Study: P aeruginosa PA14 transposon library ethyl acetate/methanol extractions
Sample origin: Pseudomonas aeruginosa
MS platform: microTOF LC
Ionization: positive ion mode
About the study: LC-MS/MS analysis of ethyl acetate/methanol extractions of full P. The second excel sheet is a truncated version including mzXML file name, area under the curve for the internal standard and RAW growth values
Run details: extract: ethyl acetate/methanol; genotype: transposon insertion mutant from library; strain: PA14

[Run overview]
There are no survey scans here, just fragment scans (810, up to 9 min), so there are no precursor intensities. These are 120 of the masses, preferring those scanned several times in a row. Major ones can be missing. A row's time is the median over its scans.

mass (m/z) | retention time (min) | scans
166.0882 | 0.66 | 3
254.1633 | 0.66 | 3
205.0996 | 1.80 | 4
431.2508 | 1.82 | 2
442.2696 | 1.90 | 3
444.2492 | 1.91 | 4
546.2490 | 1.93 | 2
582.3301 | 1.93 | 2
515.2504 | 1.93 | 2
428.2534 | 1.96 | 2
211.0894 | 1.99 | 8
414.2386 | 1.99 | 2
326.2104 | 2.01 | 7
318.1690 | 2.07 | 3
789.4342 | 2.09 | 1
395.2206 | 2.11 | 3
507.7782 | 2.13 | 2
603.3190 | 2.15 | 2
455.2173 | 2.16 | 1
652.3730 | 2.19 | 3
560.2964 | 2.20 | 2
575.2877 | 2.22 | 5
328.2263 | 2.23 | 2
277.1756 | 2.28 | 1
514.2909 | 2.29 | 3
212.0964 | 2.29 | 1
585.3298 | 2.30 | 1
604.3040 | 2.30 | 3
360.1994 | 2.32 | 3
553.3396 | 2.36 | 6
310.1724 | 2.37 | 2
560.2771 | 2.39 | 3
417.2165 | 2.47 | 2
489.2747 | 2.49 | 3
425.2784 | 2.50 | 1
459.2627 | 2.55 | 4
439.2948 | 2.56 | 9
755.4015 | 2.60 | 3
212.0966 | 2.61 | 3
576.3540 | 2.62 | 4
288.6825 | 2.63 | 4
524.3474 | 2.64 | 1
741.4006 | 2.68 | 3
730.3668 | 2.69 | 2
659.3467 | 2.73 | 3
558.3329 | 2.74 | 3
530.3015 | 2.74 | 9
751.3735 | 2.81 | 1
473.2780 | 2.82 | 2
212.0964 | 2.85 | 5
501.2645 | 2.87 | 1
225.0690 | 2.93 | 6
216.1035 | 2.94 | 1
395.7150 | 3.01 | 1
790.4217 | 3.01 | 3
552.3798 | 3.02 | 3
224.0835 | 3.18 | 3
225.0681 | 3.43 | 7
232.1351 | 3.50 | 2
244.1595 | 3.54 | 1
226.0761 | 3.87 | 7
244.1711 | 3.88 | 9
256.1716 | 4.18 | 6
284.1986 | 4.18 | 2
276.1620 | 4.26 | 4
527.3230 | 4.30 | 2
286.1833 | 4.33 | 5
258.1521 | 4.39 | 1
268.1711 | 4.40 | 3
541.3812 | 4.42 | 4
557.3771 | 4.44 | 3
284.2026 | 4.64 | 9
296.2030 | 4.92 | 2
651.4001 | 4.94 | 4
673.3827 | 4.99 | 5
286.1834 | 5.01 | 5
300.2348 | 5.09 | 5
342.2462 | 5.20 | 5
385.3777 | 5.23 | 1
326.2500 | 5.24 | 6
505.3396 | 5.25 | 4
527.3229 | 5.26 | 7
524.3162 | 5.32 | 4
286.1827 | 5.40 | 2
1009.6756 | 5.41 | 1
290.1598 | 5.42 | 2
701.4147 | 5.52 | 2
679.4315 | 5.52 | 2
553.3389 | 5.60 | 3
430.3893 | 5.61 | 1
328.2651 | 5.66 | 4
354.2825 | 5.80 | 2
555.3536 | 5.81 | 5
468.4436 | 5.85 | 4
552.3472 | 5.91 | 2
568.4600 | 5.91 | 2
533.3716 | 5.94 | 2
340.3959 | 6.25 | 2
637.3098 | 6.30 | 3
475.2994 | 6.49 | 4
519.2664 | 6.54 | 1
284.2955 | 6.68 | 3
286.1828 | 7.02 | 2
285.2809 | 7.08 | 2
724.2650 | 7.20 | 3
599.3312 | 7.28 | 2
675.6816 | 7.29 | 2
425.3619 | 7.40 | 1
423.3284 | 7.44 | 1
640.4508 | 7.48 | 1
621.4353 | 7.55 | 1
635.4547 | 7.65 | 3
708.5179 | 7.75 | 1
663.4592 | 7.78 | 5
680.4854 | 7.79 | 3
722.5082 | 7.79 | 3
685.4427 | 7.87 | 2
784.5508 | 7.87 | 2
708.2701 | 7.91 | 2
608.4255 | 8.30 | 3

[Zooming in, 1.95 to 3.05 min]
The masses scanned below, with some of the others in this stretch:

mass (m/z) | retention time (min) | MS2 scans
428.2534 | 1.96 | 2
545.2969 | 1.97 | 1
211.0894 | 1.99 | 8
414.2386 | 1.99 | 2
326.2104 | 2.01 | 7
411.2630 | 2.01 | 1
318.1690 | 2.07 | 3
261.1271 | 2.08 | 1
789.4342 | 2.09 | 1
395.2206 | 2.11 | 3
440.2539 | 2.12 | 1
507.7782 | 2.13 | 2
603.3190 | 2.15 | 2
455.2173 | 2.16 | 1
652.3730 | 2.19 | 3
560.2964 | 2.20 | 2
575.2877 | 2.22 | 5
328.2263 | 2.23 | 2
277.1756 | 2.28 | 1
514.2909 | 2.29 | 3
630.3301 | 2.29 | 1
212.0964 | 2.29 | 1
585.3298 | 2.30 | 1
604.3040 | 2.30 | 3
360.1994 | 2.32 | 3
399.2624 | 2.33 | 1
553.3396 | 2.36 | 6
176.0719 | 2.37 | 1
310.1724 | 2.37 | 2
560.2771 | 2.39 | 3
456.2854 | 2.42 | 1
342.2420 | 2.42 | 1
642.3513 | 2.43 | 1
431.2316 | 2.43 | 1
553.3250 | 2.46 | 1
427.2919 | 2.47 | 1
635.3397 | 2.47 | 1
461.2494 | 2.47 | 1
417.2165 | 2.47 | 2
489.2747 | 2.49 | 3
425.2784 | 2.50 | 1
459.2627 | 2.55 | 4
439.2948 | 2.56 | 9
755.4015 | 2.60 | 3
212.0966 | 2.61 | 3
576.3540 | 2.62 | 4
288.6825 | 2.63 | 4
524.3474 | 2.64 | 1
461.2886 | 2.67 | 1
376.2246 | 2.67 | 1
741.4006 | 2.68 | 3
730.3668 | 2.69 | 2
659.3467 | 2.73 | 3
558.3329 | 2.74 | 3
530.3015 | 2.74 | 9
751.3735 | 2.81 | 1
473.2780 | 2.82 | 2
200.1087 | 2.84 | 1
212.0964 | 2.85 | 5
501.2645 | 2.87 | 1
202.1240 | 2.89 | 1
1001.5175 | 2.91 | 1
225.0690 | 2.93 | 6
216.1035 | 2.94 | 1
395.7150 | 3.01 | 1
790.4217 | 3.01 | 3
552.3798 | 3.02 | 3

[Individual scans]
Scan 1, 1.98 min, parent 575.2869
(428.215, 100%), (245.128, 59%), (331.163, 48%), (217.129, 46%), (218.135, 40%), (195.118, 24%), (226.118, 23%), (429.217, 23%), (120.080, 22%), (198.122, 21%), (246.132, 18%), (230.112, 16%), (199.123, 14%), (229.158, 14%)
[M+H]+ of C27H38N6O8; a weak lead is NC(=O)CCC(NC(=O)C1CCCN1C(=O)C1CCCN1C(=O)C(N)Cc1ccccc1)C(=O)NC(CO)C(=O)O or something close to it. Confidence 0.70. Class: Polypeptides. This scan alone may not settle the call.
Assigned peaks: 120.080 C8H10N+; 199.123 C13H15N2+; 217.129 C8H17N4O3+; 226.118 C10H16N3O3+; 229.158 C16H21O+; 245.128 C14H17N2O2+

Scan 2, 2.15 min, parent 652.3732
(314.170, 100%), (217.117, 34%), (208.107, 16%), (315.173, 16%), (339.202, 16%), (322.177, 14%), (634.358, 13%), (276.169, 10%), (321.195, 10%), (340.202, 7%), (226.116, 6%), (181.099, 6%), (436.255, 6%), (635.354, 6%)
C30H50N7O9+; most likely C30H49N7O9 as [M+H]+. No structure assigned. Confidence 0.90.
Assigned peaks: 208.107 C10H14N3O2+; 634.358 C30H48N7O8+ (H2O lost)
Ranked candidates for C30H49N7O9 [M+H]+: CC(C)CC(NC(=O)C1CCCN1C(=O)C(N)CCC(N)=O)C(=O)N1CCCC1C(=O)N1CCCC1C(=O)NC(C(=O)O)C(C)O (in silico) (13%); not listed (87%)

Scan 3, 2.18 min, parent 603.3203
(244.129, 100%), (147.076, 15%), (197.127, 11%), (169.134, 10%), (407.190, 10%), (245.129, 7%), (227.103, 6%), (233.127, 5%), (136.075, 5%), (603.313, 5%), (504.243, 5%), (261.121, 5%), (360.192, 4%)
Likely CC(C)C(N)C(=O)N1CCCC1C(=O)NC(Cc1ccc(O)cc1)C(=O)N1CCCC1C(=O)NC(CCC(N)=O)C(=O)O or a close isomer (C29H42N6O8, [M+H]+). Confidence 0.78.
Assigned peaks: 136.075 C8H10NO+; 147.076 C5H11N2O3+; 169.134 C9H17N2O+; 197.127 C10H17N2O2+; 244.129 C10H18N3O4+; 504.243 C24H34N5O7+ (C5H9NO lost); 603.313 C29H43N6O8+ (precursor)

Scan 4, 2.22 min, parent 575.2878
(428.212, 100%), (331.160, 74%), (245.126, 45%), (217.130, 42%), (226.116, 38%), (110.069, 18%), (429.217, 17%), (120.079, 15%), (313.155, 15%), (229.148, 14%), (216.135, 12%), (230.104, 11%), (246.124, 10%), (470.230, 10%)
[M+H]+ of C27H38N6O8; a weak lead is NC(=O)CCC(NC(=O)C1CCCN1C(=O)C1CCCN1C(=O)C(N)Cc1ccccc1)C(=O)NC(CO)C(=O)O or something close to it. Confidence 0.68. Class: Polypeptides. This scan alone may not settle the call.
Assigned peaks: 120.079 C8H10N+; 216.135 C9H18N3O3+; 217.130 C8H17N4O3+; 246.124 C13H16N3O2+

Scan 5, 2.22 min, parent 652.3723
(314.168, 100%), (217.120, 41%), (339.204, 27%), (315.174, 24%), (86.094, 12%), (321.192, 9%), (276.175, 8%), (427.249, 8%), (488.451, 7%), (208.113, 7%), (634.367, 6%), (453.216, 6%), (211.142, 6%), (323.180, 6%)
C30H50N7O9+; most likely C30H49N7O9 as [M+H]+. No structure assigned. This scan alone may not settle the call. Confidence 0.81.
Assigned peaks: 208.113 C15H14N+
Ranked candidates for C30H49N7O9 [M+H]+: CC(C)CC(NC(=O)C1CCCN1C(=O)C(N)CCC(N)=O)C(=O)N1CCCC1C(=O)N1CCCC1C(=O)NC(C(=O)O)C(C)O (in silico) (11%); not listed (89%)

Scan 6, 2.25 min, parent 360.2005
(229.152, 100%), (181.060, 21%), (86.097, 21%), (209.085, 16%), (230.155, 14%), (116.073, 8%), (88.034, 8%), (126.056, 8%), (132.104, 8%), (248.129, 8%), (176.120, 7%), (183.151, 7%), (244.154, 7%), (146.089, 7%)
Best ion formula, uncertain: C13H26N7O5+. This spectrum alone may not be enough to confirm it. Confidence 0.66.
Assigned peaks: 86.097 C5H12N+; 126.056 C6H8NO2+; 181.060 C8H9N2O3+; 183.151 C10H19N2O+

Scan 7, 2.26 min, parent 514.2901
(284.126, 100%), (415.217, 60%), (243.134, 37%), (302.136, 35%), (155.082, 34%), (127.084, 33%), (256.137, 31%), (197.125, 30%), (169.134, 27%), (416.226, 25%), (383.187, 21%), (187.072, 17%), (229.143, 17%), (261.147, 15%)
C23H40N5O8+; most likely C23H39N5O8 as [M+H]+. No structure assigned. This scan alone may not settle the call. Confidence 0.90.
Assigned peaks: 155.082 C7H11N2O2+; 169.134 C9H17N2O+; 187.072 C7H11N2O4+; 197.125 C5H17N4O4+; 243.134 C11H19N2O4+; 256.137 C9H22NO7+; 284.126 C12H18N3O5+; 302.136 C12H20N3O6+; 415.217 C18H31N4O7+ (C5H9NO lost)

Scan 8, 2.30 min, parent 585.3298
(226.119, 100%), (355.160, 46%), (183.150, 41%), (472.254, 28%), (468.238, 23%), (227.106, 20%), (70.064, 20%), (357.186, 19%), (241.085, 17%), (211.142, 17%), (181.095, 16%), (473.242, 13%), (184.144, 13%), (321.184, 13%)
C26H45N6O9+; most likely C26H44N6O9 as [M+H]+. No structure assigned. This scan alone may not settle the call. Confidence 0.91.
Assigned peaks: 70.064 C4H8N+; 183.150 C10H19N2O+; 184.144 C9H18N3O+; 226.119 C10H16N3O3+; 468.238 C22H34N3O8+; 473.242 C24H33N4O6+
Ranked candidates for C26H44N6O9 [M+H]+: CCC(C)C(N)C(=O)N1CCCC1C(=O)NC(CCC(N)=O)C(=O)NC(CCC(=O)O)C(=O)NC(C(=O)O)C(C)C (in silico) (6%); CC(C)CC(N)C(=O)N1CCCC1C(=O)NC(CCC(N)=O)C(=O)NC(CCC(=O)O)C(=O)NC(C(=O)O)C(C)C (in silico) (4%); not listed (90%)

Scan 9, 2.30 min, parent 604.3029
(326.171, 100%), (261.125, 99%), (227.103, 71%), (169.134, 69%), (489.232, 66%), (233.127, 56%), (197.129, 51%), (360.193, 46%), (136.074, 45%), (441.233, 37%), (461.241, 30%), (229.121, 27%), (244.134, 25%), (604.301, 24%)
[M+H]+ of C29H41N5O9; a weak lead is beta-casochemotide-1, CC(C)C(NC(=O)C1CCCN1C(=O)C(N)Cc1ccc(O)cc1)C(=O)NC(CCC(=O)O)C(=O)N1CCCC1C(=O)O or something close to it. Confidence 0.51. Class: Polypeptides. This scan alone may not settle the call.
Assigned peaks: 169.134 C9H17N2O+; 197.129 C10H17N2O2+; 227.103 C10H15N2O4+; 229.121 C15H17O2+; 244.134 C15H18NO2+; 489.232 C24H33N4O7+; 604.301 C29H42N5O9+ (precursor)
Ranked candidates for C29H41N5O9 [M+H]+: beta-casochemotide-1, CC(C)C(NC(=O)C1CCCN1C(=O)C(N)Cc1ccc(O)cc1)C(=O)NC(CCC(=O)O)C(=O)N1CCCC1C(=O)O (37%); not listed (63%)

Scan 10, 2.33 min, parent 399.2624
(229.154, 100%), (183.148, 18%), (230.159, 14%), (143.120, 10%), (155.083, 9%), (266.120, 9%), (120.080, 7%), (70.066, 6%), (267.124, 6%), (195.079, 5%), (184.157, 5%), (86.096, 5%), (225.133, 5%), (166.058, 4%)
Best ion formula, uncertain: C19H35N4O5+. Confidence 0.58.
Assigned peaks: 70.066 C4H8N+; 86.096 C5H12N+; 120.080 C8H10N+; 155.083 C7H11N2O2+; 183.148 C10H19N2O+; 225.133 C10H17N4O2+; 229.154 C11H21N2O3+; 267.124 C14H19O5+
Ranked candidates for C19H34N4O5 [M+H]+: CCC(C)C(NC(=O)C1CCCN1C(=O)C(NC(=O)C(C)N)C(C)C)C(=O)O (21%); not listed (79%)

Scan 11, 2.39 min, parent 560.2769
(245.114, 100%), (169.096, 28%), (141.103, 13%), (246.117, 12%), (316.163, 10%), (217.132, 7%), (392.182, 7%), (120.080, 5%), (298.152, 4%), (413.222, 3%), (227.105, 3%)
Likely CC(N)C(=O)N1CCCC1C(=O)NC(Cc1ccccc1)C(=O)N1CCCC1C(=O)NC(CCC(=O)O)C(=O)O or a close isomer (C27H37N5O8, [M+H]+). Confidence 0.78. Class: Polypeptides.
Assigned peaks: 120.080 C8H10N+; 141.103 C7H13N2O+; 169.096 C8H13N2O2+; 217.132 C13H17N2O+; 245.114 C10H17N2O5+

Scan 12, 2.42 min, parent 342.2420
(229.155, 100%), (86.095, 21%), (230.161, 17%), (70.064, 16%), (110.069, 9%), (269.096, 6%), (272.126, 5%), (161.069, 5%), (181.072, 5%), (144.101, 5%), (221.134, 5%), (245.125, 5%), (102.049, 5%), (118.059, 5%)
[M+H]+ of C17H31N3O4; a weak lead is diprotin A, CCC(C)C(N)C(=O)N1CCCC1C(=O)NC(C(=O)O)C(C)CC or something close to it. Confidence 0.56. Class: Carboxylic acids and derivatives.
Assigned peaks: 70.064 C4H8N+; 86.095 C5H12N+; 118.059 C3H8N3O2+; 144.101 C7H14NO2+; 161.069 C9H9N2O+; 229.155 C11H21N2O3+
Ranked candidates for C17H31N3O4 [M+H]+: diprotin A, CCC(C)C(N)C(=O)N1CCCC1C(=O)NC(C(=O)O)C(C)CC (22%); not listed (78%)

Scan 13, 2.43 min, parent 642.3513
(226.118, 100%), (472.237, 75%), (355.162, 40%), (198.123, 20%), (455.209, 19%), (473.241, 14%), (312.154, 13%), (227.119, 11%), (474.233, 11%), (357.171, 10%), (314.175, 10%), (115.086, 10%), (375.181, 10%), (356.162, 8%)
Best ion formula, uncertain: C28H48N7O10+. This scan alone may not settle the call. Confidence 0.75.
Assigned peaks: 115.086 C5H11N2O+; 198.123 C9H16N3O2+; 226.118 C10H16N3O3+

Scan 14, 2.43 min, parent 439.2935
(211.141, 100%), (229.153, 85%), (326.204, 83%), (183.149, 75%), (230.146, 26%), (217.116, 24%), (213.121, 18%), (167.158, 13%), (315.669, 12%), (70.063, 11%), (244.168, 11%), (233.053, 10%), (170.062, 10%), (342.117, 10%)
Best ion formula, uncertain: C22H39N4O5+. Confidence 0.58.
Assigned peaks: 170.062 C11H8NO+; 183.149 C10H19N2O+; 211.141 C6H19N4O4+; 213.121 C5H17N4O5+; 217.116 C9H17N2O4+; 229.153 C11H21N2O3+; 233.053 C11H9N2O4+; 326.204 C16H28N3O4+
Ranked candidates for C22H38N4O5 [M+H]+: CC(C)CC(N)C(=O)N1CCCC1C(=O)N1CCCC1C(=O)NC(CC(C)C)C(=O)O (5%); CCC(C)C(N)C(=O)N1CCCC1C(=O)N1CCCC1C(=O)NC(C(=O)O)C(C)CC (in silico) (4%); CCC(C)C(NC(=O)C1CCCN1C(=O)C1CCCN1C(=O)C(N)CC(C)C)C(=O)O (in silico) (3%); not listed (88%)

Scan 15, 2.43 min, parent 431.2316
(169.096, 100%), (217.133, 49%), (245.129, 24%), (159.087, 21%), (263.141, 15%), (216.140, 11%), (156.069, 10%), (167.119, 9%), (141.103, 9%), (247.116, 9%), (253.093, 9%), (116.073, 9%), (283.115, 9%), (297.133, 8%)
C22H31N4O5+; most likely C22H30N4O5 as [M+H]+. No structure assigned. Confidence 0.82. Class: Polypeptides. This scan alone may not settle the call.
Assigned peaks: 141.103 C7H13N2O+; 159.087 C5H11N4O2+; 167.119 C9H15N2O+; 169.096 C8H13N2O2+; 216.140 C14H18NO+; 217.133 C13H17N2O+; 245.129 C14H17N2O2+; 253.093 C10H13N4O4+; 297.133 C16H17N4O2+
Ranked candidates for C22H30N4O5 [M+H]+: CC(N)C(=O)N1CCCC1C(=O)NC(Cc1ccccc1)C(=O)N1CCCC1C(=O)O (in silico) (17%); not listed (83%)

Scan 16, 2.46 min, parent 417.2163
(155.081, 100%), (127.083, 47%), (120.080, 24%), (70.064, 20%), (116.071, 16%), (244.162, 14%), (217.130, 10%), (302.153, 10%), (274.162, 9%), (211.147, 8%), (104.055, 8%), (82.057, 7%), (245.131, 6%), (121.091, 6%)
Best ion formula, uncertain: C21H29N4O5+. Confidence 0.56.
Assigned peaks: 70.064 C4H8N+; 116.071 C5H10NO2+; 120.080 C8H10N+; 155.081 C7H11N2O2+; 211.147 C16H19+; 217.130 C8H17N4O3+; 274.162 C13H24NO5+
Ranked candidates for C21H28N4O5 [M+H]+: NC(Cc1ccccc1)C(=O)N1CCCC1C(=O)NCC(=O)N1CCCC1C(=O)O (22%); NCC(=O)N1CCCC1C(=O)NC(Cc1ccccc1)C(=O)N1CCCC1C(=O)O (in silico) (3%); not listed (75%)

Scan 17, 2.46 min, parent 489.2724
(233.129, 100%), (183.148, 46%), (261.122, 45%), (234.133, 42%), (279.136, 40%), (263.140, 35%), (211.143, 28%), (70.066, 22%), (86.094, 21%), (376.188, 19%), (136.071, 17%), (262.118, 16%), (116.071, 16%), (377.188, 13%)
C25H37N4O6+; most likely C25H36N4O6 as [M+H]+. No structure assigned. This scan alone may not settle the call. Confidence 0.77.
Assigned peaks: 70.066 C4H8N+; 116.071 C5H10NO2+; 136.071 C3H10N3O3+; 183.148 C10H19N2O+; 211.143 C11H19N2O2+; 233.129 C13H17N2O2+; 262.118 C13H16N3O3+; 377.188 C23H25N2O3+
Ranked candidates for C25H36N4O6 [M+H]+: CC(C)CC(N)C(=O)N1CCCC1C(=O)NC(Cc1ccc(O)cc1)C(=O)N1CCCC1C(=O)O (24%); CCC(C)C(N)C(=O)N1CCCC1C(=O)NC(Cc1ccc(O)cc1)C(=O)N1CCCC1C(=O)O (in silico) (4%); not listed (72%)

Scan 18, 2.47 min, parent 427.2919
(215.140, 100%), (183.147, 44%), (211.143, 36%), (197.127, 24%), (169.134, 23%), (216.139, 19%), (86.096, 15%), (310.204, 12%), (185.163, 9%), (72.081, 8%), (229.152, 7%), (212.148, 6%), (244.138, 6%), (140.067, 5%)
C21H39N4O5+; most likely C21H38N4O5 as [M+H]+. No structure assigned. Confidence 0.88.
Assigned peaks: 72.081 C4H10N+; 86.096 C5H12N+; 169.134 C9H17N2O+; 185.163 C10H21N2O+; 197.127 C10H17N2O2+; 211.143 C11H19N2O2+; 215.140 C10H19N2O3+; 216.139 C14H18NO+
Ranked candidates for C21H38N4O5 [M+H]+: CC(C)CC(NC(=O)C(N)C(C)C)C(=O)N1CCCC1C(=O)NC(C(=O)O)C(C)C (23%); CCC(C)C(NC(=O)C(N)C(C)C)C(=O)N1CCCC1C(=O)NC(C(=O)O)C(C)C (in silico) (9%); not listed (68%)

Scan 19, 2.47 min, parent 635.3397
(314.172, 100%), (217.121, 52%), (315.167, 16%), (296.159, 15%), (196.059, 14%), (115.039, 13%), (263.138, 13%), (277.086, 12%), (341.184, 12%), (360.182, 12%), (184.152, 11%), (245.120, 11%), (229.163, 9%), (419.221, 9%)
Best ion formula, uncertain: C30H47N6O9+. This scan alone may not settle the call. Confidence 0.70.
Assigned peaks: 115.039 C5H7O3+; 263.138 C14H19N2O3+; 360.182 C20H26NO5+

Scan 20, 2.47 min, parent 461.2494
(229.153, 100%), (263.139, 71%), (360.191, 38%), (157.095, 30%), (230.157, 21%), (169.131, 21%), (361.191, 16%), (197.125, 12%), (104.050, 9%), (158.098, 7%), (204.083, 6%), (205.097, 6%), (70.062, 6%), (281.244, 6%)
Best ion formula, uncertain: C20H37N4O6S+. This scan alone may not settle the call. Confidence 0.68.
Assigned peaks: 104.050 C7H6N+; 197.125 C5H17N4O4+; 205.097 C11H13N2O2+; 229.153 C11H21N2O3+; 263.139 C14H19N2O3+; 281.244 C18H33O2+
Ranked candidates for C20H36N4O6S [M+H]+: CCC(C)C(NC(=O)C1CCCN1C(=O)C(CCSC)NC(=O)C(N)C(C)O)C(=O)O (in silico) (8%); CSCCC(NC(=O)C(N)C(C)O)C(=O)N1CCCC1C(=O)NC(CC(C)C)C(=O)O (in silico) (4%); not listed (88%)

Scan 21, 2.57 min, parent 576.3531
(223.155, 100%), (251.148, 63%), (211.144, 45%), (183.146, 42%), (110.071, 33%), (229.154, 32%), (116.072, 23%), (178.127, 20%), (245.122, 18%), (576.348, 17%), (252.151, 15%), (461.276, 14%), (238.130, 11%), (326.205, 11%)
C28H46N7O6+; most likely C28H45N7O6 as [M+H]+. No structure assigned. Confidence 0.93. Class: Polypeptides. This scan alone may not settle the call.
Assigned peaks: 110.071 C5H8N3+; 116.072 C5H10NO2+; 211.144 C11H19N2O2+; 229.154 C11H21N2O3+; 461.276 C24H37N4O5+; 576.348 C28H46N7O6+ (precursor)

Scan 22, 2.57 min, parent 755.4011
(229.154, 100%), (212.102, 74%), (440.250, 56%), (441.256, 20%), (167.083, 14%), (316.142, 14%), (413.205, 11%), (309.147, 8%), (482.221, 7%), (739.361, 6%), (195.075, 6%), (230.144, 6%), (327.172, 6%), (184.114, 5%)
C33H55N8O12+; most likely C33H54N8O12 as [M+H]+. No structure assigned. This scan alone may not settle the call. Confidence 0.83.
Assigned peaks: 167.083 C8H11N2O2+; 212.102 C9H14N3O3+; 739.361 C32H51N8O12+ (CH4 lost)

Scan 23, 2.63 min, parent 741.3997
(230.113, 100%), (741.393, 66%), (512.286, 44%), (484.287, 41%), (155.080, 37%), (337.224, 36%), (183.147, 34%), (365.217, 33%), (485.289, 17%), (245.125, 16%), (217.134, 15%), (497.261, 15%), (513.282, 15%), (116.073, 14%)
[M+H]+ of C36H52N8O9; a weak lead is CCC(C)C(NC(=O)C1CCCN1C(=O)CNC(=O)C1CCCN1C(=O)C(N)Cc1ccccc1)C(=O)N1CCCC1C(=O)NC(CC(N)=O)C(=O)O or something close to it. Confidence 0.60.
Assigned peaks: 217.134 C13H17N2O+; 741.393 C36H53N8O9+ (precursor)

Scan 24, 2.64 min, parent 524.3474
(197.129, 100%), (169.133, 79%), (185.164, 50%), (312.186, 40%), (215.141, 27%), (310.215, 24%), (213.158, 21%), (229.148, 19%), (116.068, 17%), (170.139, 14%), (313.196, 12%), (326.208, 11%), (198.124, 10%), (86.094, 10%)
[M+H]+ of C26H45N5O6; a weak lead is CC(C)CC(NC(=O)C(N)C(C)C)C(=O)N1CCCC1C(=O)NC(C(=O)N1CCCC1C(=O)O)C(C)C or something close to it. Confidence 0.53. Class: Polypeptides. This scan alone may not settle the call.
Assigned peaks: 169.133 C9H17N2O+; 185.164 C10H21N2O+; 197.129 C10H17N2O2+; 198.124 C9H16N3O2+; 310.215 C16H28N3O3+; 312.186 C10H26N5O6+; 326.208 C16H28N3O4+

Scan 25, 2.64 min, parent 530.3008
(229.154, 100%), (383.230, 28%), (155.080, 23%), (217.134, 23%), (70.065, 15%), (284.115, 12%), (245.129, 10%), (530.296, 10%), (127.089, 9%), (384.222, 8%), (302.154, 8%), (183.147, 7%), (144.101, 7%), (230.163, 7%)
[M+H]+ of C27H39N5O6; a weak lead is CCC(C)C(NC(=O)C1CCCN1C(=O)CNC(=O)C1CCCN1C(=O)C(N)Cc1ccccc1)C(=O)O or something close to it. Confidence 0.52. Class: Polypeptides. This scan alone may not settle the call.
Assigned peaks: 70.065 C4H8N+; 144.101 C7H14NO2+; 217.134 C13H17N2O+; 229.154 C11H21N2O3+; 245.129 C14H17N2O2+; 530.296 C27H40N5O6+ (precursor)
Ranked candidates for C27H39N5O6 [M+H]+: CCC(C)C(NC(=O)C1CCCN1C(=O)CNC(=O)C1CCCN1C(=O)C(N)Cc1ccccc1)C(=O)O (33%); CC(C)CC(NC(=O)C1CCCN1C(=O)CNC(=O)C1CCCN1C(=O)C(N)Cc1ccccc1)C(=O)O (in silico) (7%); CCC(C)C(NC(=O)C1CCCN1C(=O)C(Cc1ccccc1)NC(=O)C1CCCN1C(=O)CN)C(=O)O (3%); not listed (57%)

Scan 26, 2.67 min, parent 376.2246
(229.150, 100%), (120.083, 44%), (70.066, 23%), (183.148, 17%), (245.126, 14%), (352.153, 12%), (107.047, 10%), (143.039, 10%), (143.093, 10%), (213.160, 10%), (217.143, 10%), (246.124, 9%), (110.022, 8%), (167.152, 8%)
C20H30N3O4+; most likely C20H29N3O4 as [M+H]+. No structure assigned. Much of the strong signal is not assigned to this ion.

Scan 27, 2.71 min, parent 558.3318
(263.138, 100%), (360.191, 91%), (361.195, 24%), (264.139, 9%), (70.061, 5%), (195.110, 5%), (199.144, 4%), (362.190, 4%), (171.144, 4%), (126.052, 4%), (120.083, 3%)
Likely CC(C)C(N)C(=O)NC(C(=O)N1CCCC1C(=O)N1CCCC1C(=O)NC(Cc1ccccc1)C(=O)O)C(C)C or a close isomer (C29H43N5O6, [M+H]+). Confidence 0.77. Class: Polypeptides.
Assigned peaks: 199.144 C10H19N2O2+; 263.138 C14H19N2O3+

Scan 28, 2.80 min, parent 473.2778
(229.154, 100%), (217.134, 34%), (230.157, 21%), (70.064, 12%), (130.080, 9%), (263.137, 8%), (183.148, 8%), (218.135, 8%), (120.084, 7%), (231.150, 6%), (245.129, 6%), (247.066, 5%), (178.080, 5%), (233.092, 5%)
C25H37N4O5+; most likely C25H36N4O5 as [M+H]+. No structure assigned. This scan alone may not settle the call. Confidence 0.89.
Assigned peaks: 70.064 C4H8N+; 183.148 C10H19N2O+; 217.134 C13H17N2O+; 229.154 C11H21N2O3+; 231.150 C14H19N2O+; 233.092 C12H13N2O3+; 245.129 C14H17N2O2+
Ranked candidates for C25H36N4O5 [M+H]+: CCC(C)C(NC(=O)C1CCCN1C(=O)C(Cc1ccccc1)NC(=O)C1CCCN1)C(=O)O (in silico) (15%); CC(C)CC(NC(=O)C1CCCN1C(=O)C(Cc1ccccc1)NC(=O)C1CCCN1)C(=O)O (in silico) (3%); not listed (82%)

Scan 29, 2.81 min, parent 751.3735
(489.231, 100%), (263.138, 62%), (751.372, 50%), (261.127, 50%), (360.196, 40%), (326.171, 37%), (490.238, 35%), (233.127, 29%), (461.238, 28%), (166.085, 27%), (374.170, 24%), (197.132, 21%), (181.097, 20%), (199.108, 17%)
Best ion formula, uncertain: C38H51N6O10+. This scan alone may not settle the call. Confidence 0.59.
Assigned peaks: 181.097 C9H13N2O2+; 197.132 C15H17+; 199.108 C9H15N2O3+; 261.127 C19H17O+; 263.138 C14H19N2O3+; 751.372 C38H51N6O10+ (precursor)
Ranked candidates for C38H50N6O10 [M+H]+: CC(C)C(NC(=O)C1CCCN1C(=O)C(N)Cc1ccc(O)cc1)C(=O)NC(CCC(=O)O)C(=O)N1CCCC1C(=O)NC(Cc1ccccc1)C(=O)O (42%); not listed (58%)

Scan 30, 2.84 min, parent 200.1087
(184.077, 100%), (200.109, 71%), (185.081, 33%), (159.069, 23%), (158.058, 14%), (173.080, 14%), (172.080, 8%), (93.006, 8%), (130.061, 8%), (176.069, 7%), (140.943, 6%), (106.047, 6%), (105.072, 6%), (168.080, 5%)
Likely calcium adduct ion: CaC9H20O2+. Confidence 0.57.

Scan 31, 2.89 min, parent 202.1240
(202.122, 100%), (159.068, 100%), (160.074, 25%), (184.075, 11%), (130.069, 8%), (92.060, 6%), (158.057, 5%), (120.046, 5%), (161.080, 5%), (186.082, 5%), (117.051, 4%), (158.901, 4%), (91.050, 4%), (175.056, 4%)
Best ion formula, uncertain: C13H16NO+. This scan alone may not settle the call. Confidence 0.69.
Assigned peaks: 120.046 C7H6NO+ (C6H10 lost); 202.122 C13H16NO+ (precursor)
Ranked candidates for C13H15NO [M+H]+: 2-butyl-1H-quinolin-4-one, CCCCc1cc(=O)c2ccccc2[nH]1 (40%); 2-(2-methylpropyl)-1H-quinolin-4-one, CC(C)Cc1cc(=O)c2ccccc2[nH]1 (4%); not listed (56%)

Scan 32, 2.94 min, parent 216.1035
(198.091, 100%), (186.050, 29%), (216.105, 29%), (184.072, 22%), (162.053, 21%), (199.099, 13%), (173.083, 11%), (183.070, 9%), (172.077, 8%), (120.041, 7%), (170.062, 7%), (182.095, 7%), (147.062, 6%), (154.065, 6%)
C13H14NO2+; most likely C13H13NO2 as [M+H]+. No structure assigned. Confidence 0.82.
Assigned peaks: 154.065 C11H8N+ (C2H6O2 lost); 170.062 C11H8NO+ (C2H6O lost); 172.077 C11H10NO+ (C2H4O lost); 198.091 C13H12NO+ (H2O lost)

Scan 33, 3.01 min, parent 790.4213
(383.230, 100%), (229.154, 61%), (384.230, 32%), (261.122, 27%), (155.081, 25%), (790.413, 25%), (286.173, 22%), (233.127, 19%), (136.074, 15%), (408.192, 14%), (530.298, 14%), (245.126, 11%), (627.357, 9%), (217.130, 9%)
Likely CCC(C)C(NC(=O)C1CCCN1C(=O)CNC(=O)C1CCCN1C(=O)C(Cc1ccccc1)NC(=O)C1CCCN1C(=O)C(N)Cc1ccc(O)cc1)C(=O)O or a close isomer (C41H55N7O9, [M+H]+). Confidence 0.71.
Assigned peaks: 155.081 C7H11N2O2+; 217.130 C8H17N4O3+; 229.154 C11H21N2O3+; 233.127 C13H17N2O2+; 790.413 C41H56N7O9+ (precursor)

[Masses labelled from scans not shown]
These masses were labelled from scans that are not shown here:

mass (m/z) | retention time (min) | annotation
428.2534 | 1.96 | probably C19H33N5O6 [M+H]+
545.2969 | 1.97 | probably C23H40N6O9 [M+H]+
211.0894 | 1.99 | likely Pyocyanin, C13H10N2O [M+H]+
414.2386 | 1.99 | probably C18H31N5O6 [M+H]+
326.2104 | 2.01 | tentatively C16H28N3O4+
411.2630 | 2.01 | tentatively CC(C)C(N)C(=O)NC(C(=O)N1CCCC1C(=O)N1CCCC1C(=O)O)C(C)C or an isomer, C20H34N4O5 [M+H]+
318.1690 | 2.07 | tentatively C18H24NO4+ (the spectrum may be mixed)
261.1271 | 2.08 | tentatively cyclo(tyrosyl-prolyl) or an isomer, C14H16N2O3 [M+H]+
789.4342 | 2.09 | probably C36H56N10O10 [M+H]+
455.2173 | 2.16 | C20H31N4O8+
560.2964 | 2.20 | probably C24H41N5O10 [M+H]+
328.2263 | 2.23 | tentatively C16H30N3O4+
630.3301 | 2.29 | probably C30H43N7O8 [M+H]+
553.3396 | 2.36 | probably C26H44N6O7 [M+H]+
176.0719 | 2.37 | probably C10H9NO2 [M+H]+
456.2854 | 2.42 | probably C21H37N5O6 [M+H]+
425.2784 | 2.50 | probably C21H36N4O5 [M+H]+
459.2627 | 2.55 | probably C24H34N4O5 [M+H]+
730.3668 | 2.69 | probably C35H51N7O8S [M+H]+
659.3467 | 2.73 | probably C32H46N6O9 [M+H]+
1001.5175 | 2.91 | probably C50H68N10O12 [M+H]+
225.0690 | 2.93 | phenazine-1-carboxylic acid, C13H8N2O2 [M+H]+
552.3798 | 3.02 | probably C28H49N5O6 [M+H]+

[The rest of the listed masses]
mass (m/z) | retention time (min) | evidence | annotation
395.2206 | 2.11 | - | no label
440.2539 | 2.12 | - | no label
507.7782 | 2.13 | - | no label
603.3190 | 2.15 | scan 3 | likely CC(C)C(N)C(=O)N1CCCC1C(=O)NC(Cc1ccc(O)cc1)C(=O)N1CCCC1C(=O)NC(CCC(N)=O)C(=O)O or an isomer, C29H42N6O8 [M+H]+
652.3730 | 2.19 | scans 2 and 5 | probably C30H49N7O9 [M+H]+
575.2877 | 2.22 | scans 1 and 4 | tentatively NC(=O)CCC(NC(=O)C1CCCN1C(=O)C1CCCN1C(=O)C(N)Cc1ccccc1)C(=O)NC(CO)C(=O)O or an isomer, C27H38N6O8 [M+H]+
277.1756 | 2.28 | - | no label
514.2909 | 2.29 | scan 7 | probably C23H39N5O8 [M+H]+
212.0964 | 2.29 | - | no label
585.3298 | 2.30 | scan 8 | probably C26H44N6O9 [M+H]+
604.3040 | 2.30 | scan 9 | tentatively beta-casochemotide-1 or an isomer, C29H41N5O9 [M+H]+
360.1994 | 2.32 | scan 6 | tentatively C13H26N7O5+
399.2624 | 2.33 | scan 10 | tentatively C19H35N4O5+
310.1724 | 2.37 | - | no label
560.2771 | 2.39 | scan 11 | likely CC(N)C(=O)N1CCCC1C(=O)NC(Cc1ccccc1)C(=O)N1CCCC1C(=O)NC(CCC(=O)O)C(=O)O or an isomer, C27H37N5O8 [M+H]+
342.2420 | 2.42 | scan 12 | tentatively diprotin A or an isomer, C17H31N3O4 [M+H]+
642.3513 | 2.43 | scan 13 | tentatively C28H48N7O10+
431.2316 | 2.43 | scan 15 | probably C22H30N4O5 [M+H]+
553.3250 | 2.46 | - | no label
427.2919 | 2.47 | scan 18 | probably C21H38N4O5 [M+H]+
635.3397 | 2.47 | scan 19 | tentatively C30H47N6O9+
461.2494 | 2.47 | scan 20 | tentatively C20H37N4O6S+
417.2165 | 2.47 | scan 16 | tentatively C21H29N4O5+
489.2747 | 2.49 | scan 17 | probably C25H36N4O6 [M+H]+
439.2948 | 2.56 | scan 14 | tentatively C22H39N4O5+
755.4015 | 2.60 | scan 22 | probably C33H54N8O12 [M+H]+
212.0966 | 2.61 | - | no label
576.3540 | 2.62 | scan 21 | probably C28H45N7O6 [M+H]+
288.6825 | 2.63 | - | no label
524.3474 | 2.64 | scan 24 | tentatively CC(C)CC(NC(=O)C(N)C(C)C)C(=O)N1CCCC1C(=O)NC(C(=O)N1CCCC1C(=O)O)C(C)C or an isomer, C26H45N5O6 [M+H]+
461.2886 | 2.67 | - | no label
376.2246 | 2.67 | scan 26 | probably C20H29N3O4 [M+H]+ (the spectrum may be mixed)
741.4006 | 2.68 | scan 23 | tentatively CCC(C)C(NC(=O)C1CCCN1C(=O)CNC(=O)C1CCCN1C(=O)C(N)Cc1ccccc1)C(=O)N1CCCC1C(=O)NC(CC(N)=O)C(=O)O or an isomer, C36H52N8O9 [M+H]+
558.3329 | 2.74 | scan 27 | likely CC(C)C(N)C(=O)NC(C(=O)N1CCCC1C(=O)N1CCCC1C(=O)NC(Cc1ccccc1)C(=O)O)C(C)C or an isomer, C29H43N5O6 [M+H]+
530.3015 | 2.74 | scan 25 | tentatively CCC(C)C(NC(=O)C1CCCN1C(=O)CNC(=O)C1CCCN1C(=O)C(N)Cc1ccccc1)C(=O)O or an isomer, C27H39N5O6 [M+H]+
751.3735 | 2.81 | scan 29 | tentatively C38H51N6O10+
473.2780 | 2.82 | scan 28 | probably C25H36N4O5 [M+H]+
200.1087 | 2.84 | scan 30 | probably a calcium adduct ion
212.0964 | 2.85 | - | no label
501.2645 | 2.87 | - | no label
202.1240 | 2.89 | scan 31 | tentatively C13H16NO+
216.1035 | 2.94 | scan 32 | probably C13H13NO2 [M+H]+
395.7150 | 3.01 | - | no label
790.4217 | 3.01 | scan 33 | likely CCC(C)C(NC(=O)C1CCCN1C(=O)CNC(=O)C1CCCN1C(=O)C(Cc1ccccc1)NC(=O)C1CCCN1C(=O)C(N)Cc1ccc(O)cc1)C(=O)O or an isomer, C41H55N7O9 [M+H]+